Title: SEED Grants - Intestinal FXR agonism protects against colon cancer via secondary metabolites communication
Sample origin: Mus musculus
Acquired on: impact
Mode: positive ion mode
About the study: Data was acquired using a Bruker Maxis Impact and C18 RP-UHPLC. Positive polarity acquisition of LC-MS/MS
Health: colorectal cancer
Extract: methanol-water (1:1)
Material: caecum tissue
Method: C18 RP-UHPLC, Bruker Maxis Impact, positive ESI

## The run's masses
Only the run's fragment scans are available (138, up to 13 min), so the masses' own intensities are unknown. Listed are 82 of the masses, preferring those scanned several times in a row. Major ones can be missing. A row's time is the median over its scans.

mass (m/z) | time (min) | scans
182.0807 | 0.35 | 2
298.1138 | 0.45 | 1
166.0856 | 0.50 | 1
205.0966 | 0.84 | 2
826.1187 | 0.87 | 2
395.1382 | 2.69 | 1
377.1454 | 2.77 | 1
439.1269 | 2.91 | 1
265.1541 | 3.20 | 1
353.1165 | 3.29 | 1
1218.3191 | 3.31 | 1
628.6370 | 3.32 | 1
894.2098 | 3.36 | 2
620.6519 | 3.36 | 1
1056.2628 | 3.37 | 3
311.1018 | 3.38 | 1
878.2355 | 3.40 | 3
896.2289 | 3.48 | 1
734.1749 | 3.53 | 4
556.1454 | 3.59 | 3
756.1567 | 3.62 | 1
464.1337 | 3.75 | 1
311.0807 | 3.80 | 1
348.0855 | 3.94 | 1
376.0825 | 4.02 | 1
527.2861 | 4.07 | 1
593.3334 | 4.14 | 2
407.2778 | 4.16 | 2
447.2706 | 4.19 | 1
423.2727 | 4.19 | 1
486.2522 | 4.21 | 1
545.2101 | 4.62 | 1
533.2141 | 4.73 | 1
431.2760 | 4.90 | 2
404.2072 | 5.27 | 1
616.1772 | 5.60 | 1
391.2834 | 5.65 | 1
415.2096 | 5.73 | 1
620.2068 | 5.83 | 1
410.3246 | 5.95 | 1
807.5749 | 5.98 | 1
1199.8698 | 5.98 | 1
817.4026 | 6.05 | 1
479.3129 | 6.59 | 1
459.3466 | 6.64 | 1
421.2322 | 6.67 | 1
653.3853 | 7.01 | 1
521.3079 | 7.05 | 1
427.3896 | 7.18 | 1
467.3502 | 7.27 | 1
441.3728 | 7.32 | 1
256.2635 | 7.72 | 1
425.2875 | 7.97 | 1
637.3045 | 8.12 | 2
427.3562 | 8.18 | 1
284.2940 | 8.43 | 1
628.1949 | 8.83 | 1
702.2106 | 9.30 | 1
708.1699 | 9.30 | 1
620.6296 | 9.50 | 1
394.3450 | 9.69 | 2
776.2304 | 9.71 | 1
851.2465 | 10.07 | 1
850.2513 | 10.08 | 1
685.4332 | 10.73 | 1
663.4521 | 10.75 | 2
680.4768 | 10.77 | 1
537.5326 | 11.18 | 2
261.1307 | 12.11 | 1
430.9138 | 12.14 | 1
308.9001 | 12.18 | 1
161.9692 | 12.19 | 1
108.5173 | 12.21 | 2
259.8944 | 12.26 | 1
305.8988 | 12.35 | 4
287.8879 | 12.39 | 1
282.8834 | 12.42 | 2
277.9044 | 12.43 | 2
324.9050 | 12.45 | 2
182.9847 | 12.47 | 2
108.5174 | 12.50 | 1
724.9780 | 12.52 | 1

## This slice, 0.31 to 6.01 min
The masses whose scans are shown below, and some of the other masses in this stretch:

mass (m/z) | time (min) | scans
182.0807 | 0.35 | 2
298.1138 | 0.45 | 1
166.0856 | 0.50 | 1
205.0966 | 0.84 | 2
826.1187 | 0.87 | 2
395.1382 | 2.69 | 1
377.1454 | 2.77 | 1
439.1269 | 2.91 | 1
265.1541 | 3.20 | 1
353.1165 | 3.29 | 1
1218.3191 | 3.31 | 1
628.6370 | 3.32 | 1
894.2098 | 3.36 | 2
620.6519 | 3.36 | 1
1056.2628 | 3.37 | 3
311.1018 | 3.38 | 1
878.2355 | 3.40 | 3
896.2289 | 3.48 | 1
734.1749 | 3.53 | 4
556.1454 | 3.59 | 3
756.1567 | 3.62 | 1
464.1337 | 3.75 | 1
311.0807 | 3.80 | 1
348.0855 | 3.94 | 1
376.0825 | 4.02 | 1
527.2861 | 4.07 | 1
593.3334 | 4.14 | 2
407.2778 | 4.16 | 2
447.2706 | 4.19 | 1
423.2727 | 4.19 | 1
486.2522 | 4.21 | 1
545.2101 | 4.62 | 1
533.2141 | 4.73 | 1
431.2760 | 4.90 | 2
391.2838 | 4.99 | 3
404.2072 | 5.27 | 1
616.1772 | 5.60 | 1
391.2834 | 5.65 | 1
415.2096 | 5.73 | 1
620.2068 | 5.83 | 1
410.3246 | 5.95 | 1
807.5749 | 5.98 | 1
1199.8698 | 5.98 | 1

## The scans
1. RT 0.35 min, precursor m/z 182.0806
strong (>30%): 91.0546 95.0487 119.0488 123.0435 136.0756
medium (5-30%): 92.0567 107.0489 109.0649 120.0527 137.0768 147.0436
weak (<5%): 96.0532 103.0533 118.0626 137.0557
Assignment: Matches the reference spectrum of Tyrosine. Formula C9H11NO3, ion [M+H]+, structure NC(Cc1ccc(O)cc1)C(=O)O.
Assigned peaks: 147.0436: C9H7O2+ (H2O + NH3 lost); 136.0756: C8H10NO+ tyrosine immonium; 123.0435: C7H7O2+ (C2H5NO lost); 119.0488: C8H7O+ (CH5NO2 lost); 109.0649: C7H9O+ (C2H3NO2 lost); 107.0489: C7H7O+ hydroxybenzyl; 95.0487: C6H7O+ (C3H5NO2 lost); 91.0546: C7H7+ benzyl/tropylium

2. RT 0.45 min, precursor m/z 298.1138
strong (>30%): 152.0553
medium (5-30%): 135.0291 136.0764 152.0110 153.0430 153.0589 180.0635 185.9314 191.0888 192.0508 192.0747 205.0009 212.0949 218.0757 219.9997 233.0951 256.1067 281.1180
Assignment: Ion formula C11H16N5O5+; adduct and structure open. Confidence 0.96.
Assigned peaks: 218.0757: C7H12N3O5+ (C4H4N2 lost); 192.0508: C7H6N5O2+

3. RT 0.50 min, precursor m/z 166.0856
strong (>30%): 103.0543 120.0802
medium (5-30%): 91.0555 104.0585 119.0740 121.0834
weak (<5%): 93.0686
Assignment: C9H11NO2, seen as [M+H]+. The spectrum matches Phenylalanine, NC(Cc1ccccc1)C(=O)O (MSI level 2). Stereochemistry is not determined.
Assigned peaks: 120.0802: C8H10N+ phenylalanine immonium; 103.0543: C8H7+ (CH5NO2 lost); 93.0686: C7H9+ (C2H3NO2 lost)

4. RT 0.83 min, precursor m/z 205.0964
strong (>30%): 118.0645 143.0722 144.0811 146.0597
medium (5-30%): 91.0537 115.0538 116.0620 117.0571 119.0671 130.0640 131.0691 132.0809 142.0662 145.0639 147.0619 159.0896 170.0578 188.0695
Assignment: Putatively Tryptophan (C11H12N2O2, [M+H]+): NC(Cc1c[nH]c2ccccc12)C(=O)O.
Assigned peaks: 188.0695: C11H10NO2+ (NH3 lost); 146.0597: C9H8NO+ (C2H5NO lost); 144.0811: C10H10N+ (CH3NO2 lost); 143.0722: C10H9N+•; 132.0809: C9H10N+ (C2H3NO2 lost); 130.0640: C9H8N+ indolylmethyl (quinolinium); 118.0645: C8H8N+ (C3H5NO2 lost); 117.0571: C8H7N+•; 115.0538: C9H7+ (C2H6N2O2 lost); 91.0537: C7H7+

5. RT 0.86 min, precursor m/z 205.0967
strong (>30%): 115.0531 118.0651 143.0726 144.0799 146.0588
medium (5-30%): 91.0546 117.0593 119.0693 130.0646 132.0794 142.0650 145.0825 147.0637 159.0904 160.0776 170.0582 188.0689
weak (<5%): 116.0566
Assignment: Neutral formula C11H12N2O2 ([M+H]+); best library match Tryptophan, SMILES NC(Cc1c[nH]c2ccccc12)C(=O)O.
Assigned peaks: 188.0689: C11H10NO2+ (NH3 lost); 159.0904: C10H11N2+ tryptophan immonium; 146.0588: C9H8NO+ (C2H5NO lost); 144.0799: C10H10N+ (CH3NO2 lost); 143.0726: C10H9N+•; 142.0650: C10H8N+ (CH5NO2 lost); 132.0794: C9H10N+ (C2H3NO2 lost); 130.0646: C9H8N+ indolylmethyl (quinolinium); 118.0651: C8H8N+ (C3H5NO2 lost); 115.0531: C9H7+ (C2H6N2O2 lost); 91.0546: C7H7+

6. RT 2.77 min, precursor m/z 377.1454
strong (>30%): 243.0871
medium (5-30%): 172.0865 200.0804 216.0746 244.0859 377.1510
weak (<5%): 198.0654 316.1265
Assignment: [M+H]+ of C17H20N4O6. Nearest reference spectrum Riboflavin, Cc1cc2nc3c(=O)[nH]c(=O)nc-3n(CC(O)C(O)C(O)CO)c2cc1C; the fit is partial, so an isomer is as likely.
Assigned peaks: 316.1265: C16H18N3O4+ (CH3NO2 lost); 244.0859: C16H10N3+; 243.0871: C12H11N4O2+; 200.0804: C11H10N3O+; 198.0654: C11H8N3O+; 172.0865: C10H10N3+

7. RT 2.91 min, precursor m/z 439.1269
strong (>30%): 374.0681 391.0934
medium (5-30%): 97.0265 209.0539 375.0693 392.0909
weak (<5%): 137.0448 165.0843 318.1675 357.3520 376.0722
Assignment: Tentative formulas, best first: C18H23N4O7S+ 0.13.

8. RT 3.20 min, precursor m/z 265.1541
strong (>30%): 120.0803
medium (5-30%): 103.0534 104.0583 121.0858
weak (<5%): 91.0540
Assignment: [M+H]+ of C14H20N2O3; probably Phenylalanylvaline, CC(C)C(NC(=O)C(N)Cc1ccccc1)C(=O)O or a near isomer. Confidence 0.81.
Assigned peaks: 120.0803: C8H10N+; 103.0534: C8H7+; 91.0540: C7H7+
Chance of each structure for C14H20N2O3 [M+H]+: Phenylalanylvaline, CC(C)C(NC(=O)C(N)Cc1ccccc1)C(=O)O: 0.49; something else: 0.51

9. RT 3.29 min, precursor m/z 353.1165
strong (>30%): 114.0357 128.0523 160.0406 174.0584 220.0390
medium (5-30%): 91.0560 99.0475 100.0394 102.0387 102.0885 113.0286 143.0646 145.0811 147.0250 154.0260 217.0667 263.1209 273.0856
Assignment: Best ion formula, uncertain: C16H21N2O5S+. Confidence 0.52.
Assigned peaks: 273.0856: C14H13N2O4+; 263.1209: C14H19N2OS+ (C2H2O4 lost); 217.0667: C13H13OS+; 174.0584: C7H12NO2S+; 147.0250: C9H7S+; 128.0523: C6H10NS+; 100.0394: C4H6NO2+

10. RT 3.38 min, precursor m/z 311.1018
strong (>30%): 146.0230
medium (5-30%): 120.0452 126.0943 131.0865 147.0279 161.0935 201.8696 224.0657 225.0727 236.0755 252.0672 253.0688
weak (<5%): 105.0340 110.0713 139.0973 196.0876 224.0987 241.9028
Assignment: Tentatively Cyclopenol, CN1C(=O)c2ccccc2N=C(O)C12OC2c1cccc(O)c1 or a related isomer (C17H14N2O4, [M+H]+). Confidence 0.59.
Assigned peaks: 105.0340: C7H5O+
Chance of each structure for C17H14N2O4 [M+H]+: Cyclopenol, CN1C(=O)c2ccccc2N=C(O)C12OC2c1cccc(O)c1: 0.47; something else: 0.53

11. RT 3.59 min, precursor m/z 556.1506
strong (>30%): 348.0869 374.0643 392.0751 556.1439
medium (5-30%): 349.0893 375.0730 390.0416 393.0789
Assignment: Not annotated.

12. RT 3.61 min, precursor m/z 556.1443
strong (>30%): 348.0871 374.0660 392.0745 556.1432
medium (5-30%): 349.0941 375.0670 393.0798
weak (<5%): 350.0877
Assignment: Tentative formulas, best first: C22H31NNaO12S+ 0.17.

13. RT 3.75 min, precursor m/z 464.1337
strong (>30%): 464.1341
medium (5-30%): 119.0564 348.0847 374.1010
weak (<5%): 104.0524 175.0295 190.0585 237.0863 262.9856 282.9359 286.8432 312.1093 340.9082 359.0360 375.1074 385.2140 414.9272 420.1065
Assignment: Tentative formulas, best first: C17H26N3O10S+ 0.10.

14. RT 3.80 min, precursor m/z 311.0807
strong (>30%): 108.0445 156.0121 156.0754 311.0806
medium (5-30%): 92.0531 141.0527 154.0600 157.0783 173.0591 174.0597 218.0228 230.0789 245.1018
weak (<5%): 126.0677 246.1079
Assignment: [M+H]+ of C12H14N4O4S, probably Sulfadimethoxine, COc1cc(NS(=O)(=O)c2ccc(N)cc2)nc(OC)n1. Confidence 0.77.
Assigned peaks: 311.0806: C12H15N4O4S+ (precursor); 245.1018: C12H13N4O2+ (H2O2S lost); 218.0228: C6H8N3O4S+ (C6H7N lost); 156.0754: C6H10N3O2+; 154.0600: C6H8N3O2+; 108.0445: C6H6NO+; 92.0531: C3H10NS+
Chance of each structure for C12H14N4O4S [M+H]+: Sulfadimethoxine, COc1cc(NS(=O)(=O)c2ccc(N)cc2)nc(OC)n1: 0.77; sulphamoprine, COc1cc(OC)nc(NS(=O)(=O)c2ccc(N)cc2)n1: 0.09; Sulfadoxine, COc1ncnc(NS(=O)(=O)c2ccc(N)cc2)c1OC: 0.05; something else: 0.09

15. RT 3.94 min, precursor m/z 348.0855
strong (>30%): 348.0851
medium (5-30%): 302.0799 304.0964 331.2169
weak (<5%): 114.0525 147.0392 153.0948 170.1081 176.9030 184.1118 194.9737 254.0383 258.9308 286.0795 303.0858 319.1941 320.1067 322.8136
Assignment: Ion C20H14NO5+, likely [M+H]+ of C20H13NO5; structure open.

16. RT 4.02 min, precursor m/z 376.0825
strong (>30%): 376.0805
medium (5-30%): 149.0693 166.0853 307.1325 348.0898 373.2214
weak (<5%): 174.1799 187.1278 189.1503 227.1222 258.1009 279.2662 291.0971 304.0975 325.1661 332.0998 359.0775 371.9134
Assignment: Best ion formula, uncertain: C21H14NO6+. This scan alone may not settle the call.

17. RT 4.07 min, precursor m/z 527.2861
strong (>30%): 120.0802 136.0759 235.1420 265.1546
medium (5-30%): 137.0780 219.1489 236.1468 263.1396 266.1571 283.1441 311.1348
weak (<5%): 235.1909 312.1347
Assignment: Ion C28H39N4O6+, likely [M+H]+ of C28H38N4O6; structure open. Confidence 0.98. Class: Polypeptides.
Assigned peaks: 311.1348: C13H19N4O5+; 283.1441: C17H19N2O2+; 265.1546: C14H21N2O3+; 263.1396: C17H17N3+•; 235.1909: C13H23N4+; 235.1420: C13H19N2O2+; 219.1489: C13H19N2O+; 136.0759: C8H10NO+; 120.0802: C8H10N+
Chance of each structure for C28H38N4O6 [M+H]+: CC(C)C(N)C(=O)NC(Cc1ccc(O)cc1)C(=O)NC(Cc1ccccc1)C(=O)NC(C(=O)O)C(C)C (in silico): 0.19; something else: 0.81

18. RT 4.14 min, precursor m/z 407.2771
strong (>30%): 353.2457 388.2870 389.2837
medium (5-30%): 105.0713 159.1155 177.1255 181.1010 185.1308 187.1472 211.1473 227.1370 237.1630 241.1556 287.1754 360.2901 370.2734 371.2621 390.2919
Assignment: Ion formula C24H39O5+; adduct and structure open. This scan alone may not settle the call.

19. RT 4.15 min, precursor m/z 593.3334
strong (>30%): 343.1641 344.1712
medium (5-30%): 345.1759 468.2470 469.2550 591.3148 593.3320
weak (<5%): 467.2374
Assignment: Ion C33H45N4O6+, likely [M+H]+ of C33H44N4O6; structure open. Confidence 0.88. Class: Tetrapyrroles and derivatives.
Assigned peaks: 593.3320: C33H45N4O6+ (precursor); 468.2470: C26H34N3O5+; 344.1712: C19H24N2O4+•; 343.1641: C19H23N2O4+
Chance of each structure for C33H44N4O6 [M+H]+: CCC1=C(C)C(=O)NC1CC1=NC(=Cc2[nH]c(CC3NC(=O)C(CC)C3C)c(C)c2CCC(=O)O)C(CCC(=O)O)=C1C (in silico): 0.12; CCC=C(C)C(Cc1[nH]c(C=C2N=C(CC3NC(=O)C(C)=C3CC)C(C)=C2CCC(=O)O)c(CCC(=O)O)c1C)NC=O: 0.04; something else: 0.84

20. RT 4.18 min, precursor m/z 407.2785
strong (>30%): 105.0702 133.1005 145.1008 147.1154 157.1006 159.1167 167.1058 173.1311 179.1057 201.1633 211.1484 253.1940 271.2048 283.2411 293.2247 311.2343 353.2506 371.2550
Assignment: Ion C24H39O5+, likely [M+H]+ of C24H38O5; structure open. Confidence 0.96. Class: Steroids and steroid derivatives.
Assigned peaks: 371.2550: C24H35O3+ (2 H2O lost); 311.2343: C22H31O+; 293.2247: C22H29+; 283.2411: C21H31+; 271.2048: C19H27O+; 211.1484: C16H19+; 201.1633: C15H21+; 179.1057: C11H15O2+; 173.1311: C13H17+; 167.1058: C10H15O2+; 159.1167: C12H15+; 157.1006: C12H13+; 147.1154: C11H15+; 145.1008: C11H13+; 133.1005: C10H13+; 105.0702: C8H9+

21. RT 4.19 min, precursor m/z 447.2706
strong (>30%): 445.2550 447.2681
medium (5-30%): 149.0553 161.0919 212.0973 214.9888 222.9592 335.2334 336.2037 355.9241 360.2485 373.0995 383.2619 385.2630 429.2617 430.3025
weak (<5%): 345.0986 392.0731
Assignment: Ion C24H40NaO6+, likely [M+Na]+ of C24H40O6; structure open.

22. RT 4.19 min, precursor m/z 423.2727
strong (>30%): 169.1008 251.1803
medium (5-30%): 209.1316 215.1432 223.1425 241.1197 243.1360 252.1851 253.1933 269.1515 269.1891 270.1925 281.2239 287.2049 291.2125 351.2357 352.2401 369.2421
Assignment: Ion formula C24H39O6+; adduct and structure open. This scan alone may not settle the call. Some main peaks are unassigned, so the spectrum may be mixed.

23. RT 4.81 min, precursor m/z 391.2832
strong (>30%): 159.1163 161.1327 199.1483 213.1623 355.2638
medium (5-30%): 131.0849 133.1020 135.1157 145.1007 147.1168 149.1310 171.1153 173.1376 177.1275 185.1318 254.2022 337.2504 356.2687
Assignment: Ion C24H39O4+, likely [M+H]+ of C24H38O4; structure open. Confidence 0.79.
Assigned peaks: 337.2504: C24H33O+ (3 H2O lost); 254.2022: C19H26+•; 213.1623: C16H21+; 199.1483: C15H19+; 185.1318: C14H17+; 177.1275: C12H17O+; 171.1153: C13H15+; 161.1327: C12H17+; 159.1163: C12H15+; 149.1310: C11H17+; 147.1168: C11H15+; 145.1007: C11H13+; 135.1157: C10H15+; 131.0849: C10H11+
Chance of each structure: CC(CCC(=O)O)C1CCC2C3CC(=O)C4CC(O)CCC4(C)C3CCC12C as [M+H]+: 0.16; 3beta,7beta-Dihydroxychol-5-en-24-oic Acid, CC(CCC(=O)O)C1CCC2C3C(O)C=C4CC(O)CCC4(C)C3CCC12C as [M+H]+: 0.06; Muricholic acid, CC(CCC(=O)O)C1CCC2C3C(O)C(O)C4CC(O)CCC4(C)C3CCC12C as [M+H-H2O]+: 0.04; 12alpha-hydroxy-3-oxo-5beta-cholan-24-oate, CC(CCC(=O)O)C1CCC2C3CCC4CC(=O)CCC4(C)C3CC(O)C12C as [M+H]+: 0.04; something else: 0.70

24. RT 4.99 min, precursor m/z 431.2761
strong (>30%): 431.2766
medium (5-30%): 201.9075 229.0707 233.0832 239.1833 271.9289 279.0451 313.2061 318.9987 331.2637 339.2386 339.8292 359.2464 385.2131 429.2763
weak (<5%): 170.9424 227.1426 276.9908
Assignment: Ion formula C24H40NaO5+; adduct and structure open. This scan alone may not settle the call.

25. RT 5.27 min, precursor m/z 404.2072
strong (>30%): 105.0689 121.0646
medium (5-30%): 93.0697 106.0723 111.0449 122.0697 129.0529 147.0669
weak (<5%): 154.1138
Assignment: Best ion formula, uncertain: C22H30NO6+. This scan alone may not settle the call. Confidence 0.74.
Assigned peaks: 121.0646: C8H9O+; 105.0689: C8H9+; 93.0697: C7H9+

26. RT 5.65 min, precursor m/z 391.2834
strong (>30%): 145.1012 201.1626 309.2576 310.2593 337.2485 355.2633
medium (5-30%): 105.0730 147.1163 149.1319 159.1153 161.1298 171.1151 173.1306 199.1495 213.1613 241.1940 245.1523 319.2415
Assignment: [M+H]+ of C24H38O4. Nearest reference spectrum 12-Ketolithocholic acid, CC(CCC(=O)O)C1CCC2C3CCC4CC(O)CCC4(C)C3CC(=O)C12C; the fit is partial, so an isomer is as likely.
Assigned peaks: 355.2633: C24H35O2+ (2 H2O lost); 319.2415: C24H31+; 309.2576: C23H33+; 245.1523: C16H21O2+; 241.1940: C18H25+; 201.1626: C15H21+; 159.1153: C12H15+; 149.1319: C11H17+; 147.1163: C11H15+; 145.1012: C11H13+

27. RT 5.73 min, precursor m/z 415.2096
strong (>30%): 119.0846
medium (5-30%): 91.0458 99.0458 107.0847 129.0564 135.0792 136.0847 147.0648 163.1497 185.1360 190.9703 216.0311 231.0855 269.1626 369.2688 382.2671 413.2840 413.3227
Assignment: Best ion formula, uncertain: C22H32NaO6+. Confidence 0.55.
Assigned peaks: 231.0855: C10H15O6+; 147.0648: C6H11O4+; 135.0792: C9H11O+; 119.0846: C9H11+; 107.0847: C8H11+

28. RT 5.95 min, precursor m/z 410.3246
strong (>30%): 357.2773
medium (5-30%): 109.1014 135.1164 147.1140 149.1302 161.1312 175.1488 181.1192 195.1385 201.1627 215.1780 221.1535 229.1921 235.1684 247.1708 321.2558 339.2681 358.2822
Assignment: Ion C24H44NO4+, likely [M+NH4]+ of C24H40O4; structure open. Confidence 0.92. Class: Steroids and steroid derivatives.
Assigned peaks: 357.2773: C24H37O2+ (2 H2O + NH3 lost); 339.2681: C24H35O+; 321.2558: C24H33+; 235.1684: C15H23O2+; 221.1535: C14H21O2+; 215.1780: C16H23+; 201.1627: C15H21+; 161.1312: C12H17+; 135.1164: C10H15+; 109.1014: C8H13+
Chance of each structure for C24H40O4 [M+NH4]+: Deoxycholic acid, CC(CCC(=O)O)C1CCC2C3CCC4CC(O)CCC4(C)C3CC(O)C12C: 0.20; Hyodeoxycholic acid, CC(CCC(=O)O)C1CCC2C3CC(O)C4CC(O)CCC4(C)C3CCC12C: 0.12; ChenoDeoxyCholic acid, CC(CCC(=O)O)C1CCC2C3C(O)CC4CC(O)CCC4(C)C3CCC12C: 0.08; 11beta,12beta-Dihydroxy-5beta-cholan-24-oic Acid, CC(CCC(=O)O)C1CCC2C3CCC4CCCCC4(C)C3C(O)C(O)C12C: 0.07; CC(CCC(=O)O)C1CCC2C3CCC4CC(O)CCC4(C)C3C(O)CC12C: 0.06; something else: 0.47

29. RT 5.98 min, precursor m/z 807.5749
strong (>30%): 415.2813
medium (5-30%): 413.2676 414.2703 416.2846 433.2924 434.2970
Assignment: Ion formula C48H80NaO8+; adduct and structure open. Confidence 1.00. Class: Steroids and steroid derivatives.
Assigned peaks: 413.2676: C26H37O4+

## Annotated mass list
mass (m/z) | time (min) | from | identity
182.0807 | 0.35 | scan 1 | putatively Tyrosine, C9H11NO3 [M+H]+
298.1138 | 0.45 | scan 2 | C11H16N5O5+
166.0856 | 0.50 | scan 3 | putatively Phenylalanine, C9H11NO2 [M+H]+
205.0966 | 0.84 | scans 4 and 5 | putatively Tryptophan, C11H12N2O2 [M+H]+
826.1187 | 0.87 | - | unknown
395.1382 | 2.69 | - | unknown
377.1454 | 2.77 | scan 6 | tentatively Riboflavin or an isomer, C17H20N4O6 [M+H]+
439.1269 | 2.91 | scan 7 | unknown
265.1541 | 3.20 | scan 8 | likely Phenylalanylvaline or an isomer, C14H20N2O3 [M+H]+
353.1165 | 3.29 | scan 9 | tentatively C16H21N2O5S+
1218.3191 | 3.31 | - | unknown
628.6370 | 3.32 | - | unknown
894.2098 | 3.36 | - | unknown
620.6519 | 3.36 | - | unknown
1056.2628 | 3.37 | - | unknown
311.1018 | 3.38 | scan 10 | tentatively Cyclopenol or an isomer, C17H14N2O4 [M+H]+
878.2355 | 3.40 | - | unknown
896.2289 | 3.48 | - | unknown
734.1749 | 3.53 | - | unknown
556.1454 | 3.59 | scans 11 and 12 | unknown
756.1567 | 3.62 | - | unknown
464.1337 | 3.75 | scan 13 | unknown
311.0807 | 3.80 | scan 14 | likely Sulfadimethoxine, C12H14N4O4S [M+H]+, often an added standard
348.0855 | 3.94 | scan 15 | probably C20H13NO5 [M+H]+
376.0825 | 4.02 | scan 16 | tentatively C21H14NO6+
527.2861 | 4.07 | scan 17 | probably C28H38N4O6 [M+H]+
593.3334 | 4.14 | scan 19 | probably C33H44N4O6 [M+H]+
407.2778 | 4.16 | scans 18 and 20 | probably C24H38O5 [M+H]+
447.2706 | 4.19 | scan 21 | probably C24H40O6 [M+Na]+
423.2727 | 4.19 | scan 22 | probably C24H39O6+ (the spectrum may be mixed)
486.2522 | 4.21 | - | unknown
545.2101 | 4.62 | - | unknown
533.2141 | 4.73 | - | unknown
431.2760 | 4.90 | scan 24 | probably C24H40NaO5+
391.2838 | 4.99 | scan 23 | probably C24H38O4 [M+H]+
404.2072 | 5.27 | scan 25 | tentatively C22H30NO6+
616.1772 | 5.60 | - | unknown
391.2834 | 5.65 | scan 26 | tentatively 12-Ketolithocholic acid or an isomer, C24H38O4 [M+H]+
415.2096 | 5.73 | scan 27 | tentatively C22H32NaO6+
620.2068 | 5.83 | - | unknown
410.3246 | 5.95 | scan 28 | probably C24H40O4 [M+NH4]+
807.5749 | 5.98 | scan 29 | C48H80NaO8+
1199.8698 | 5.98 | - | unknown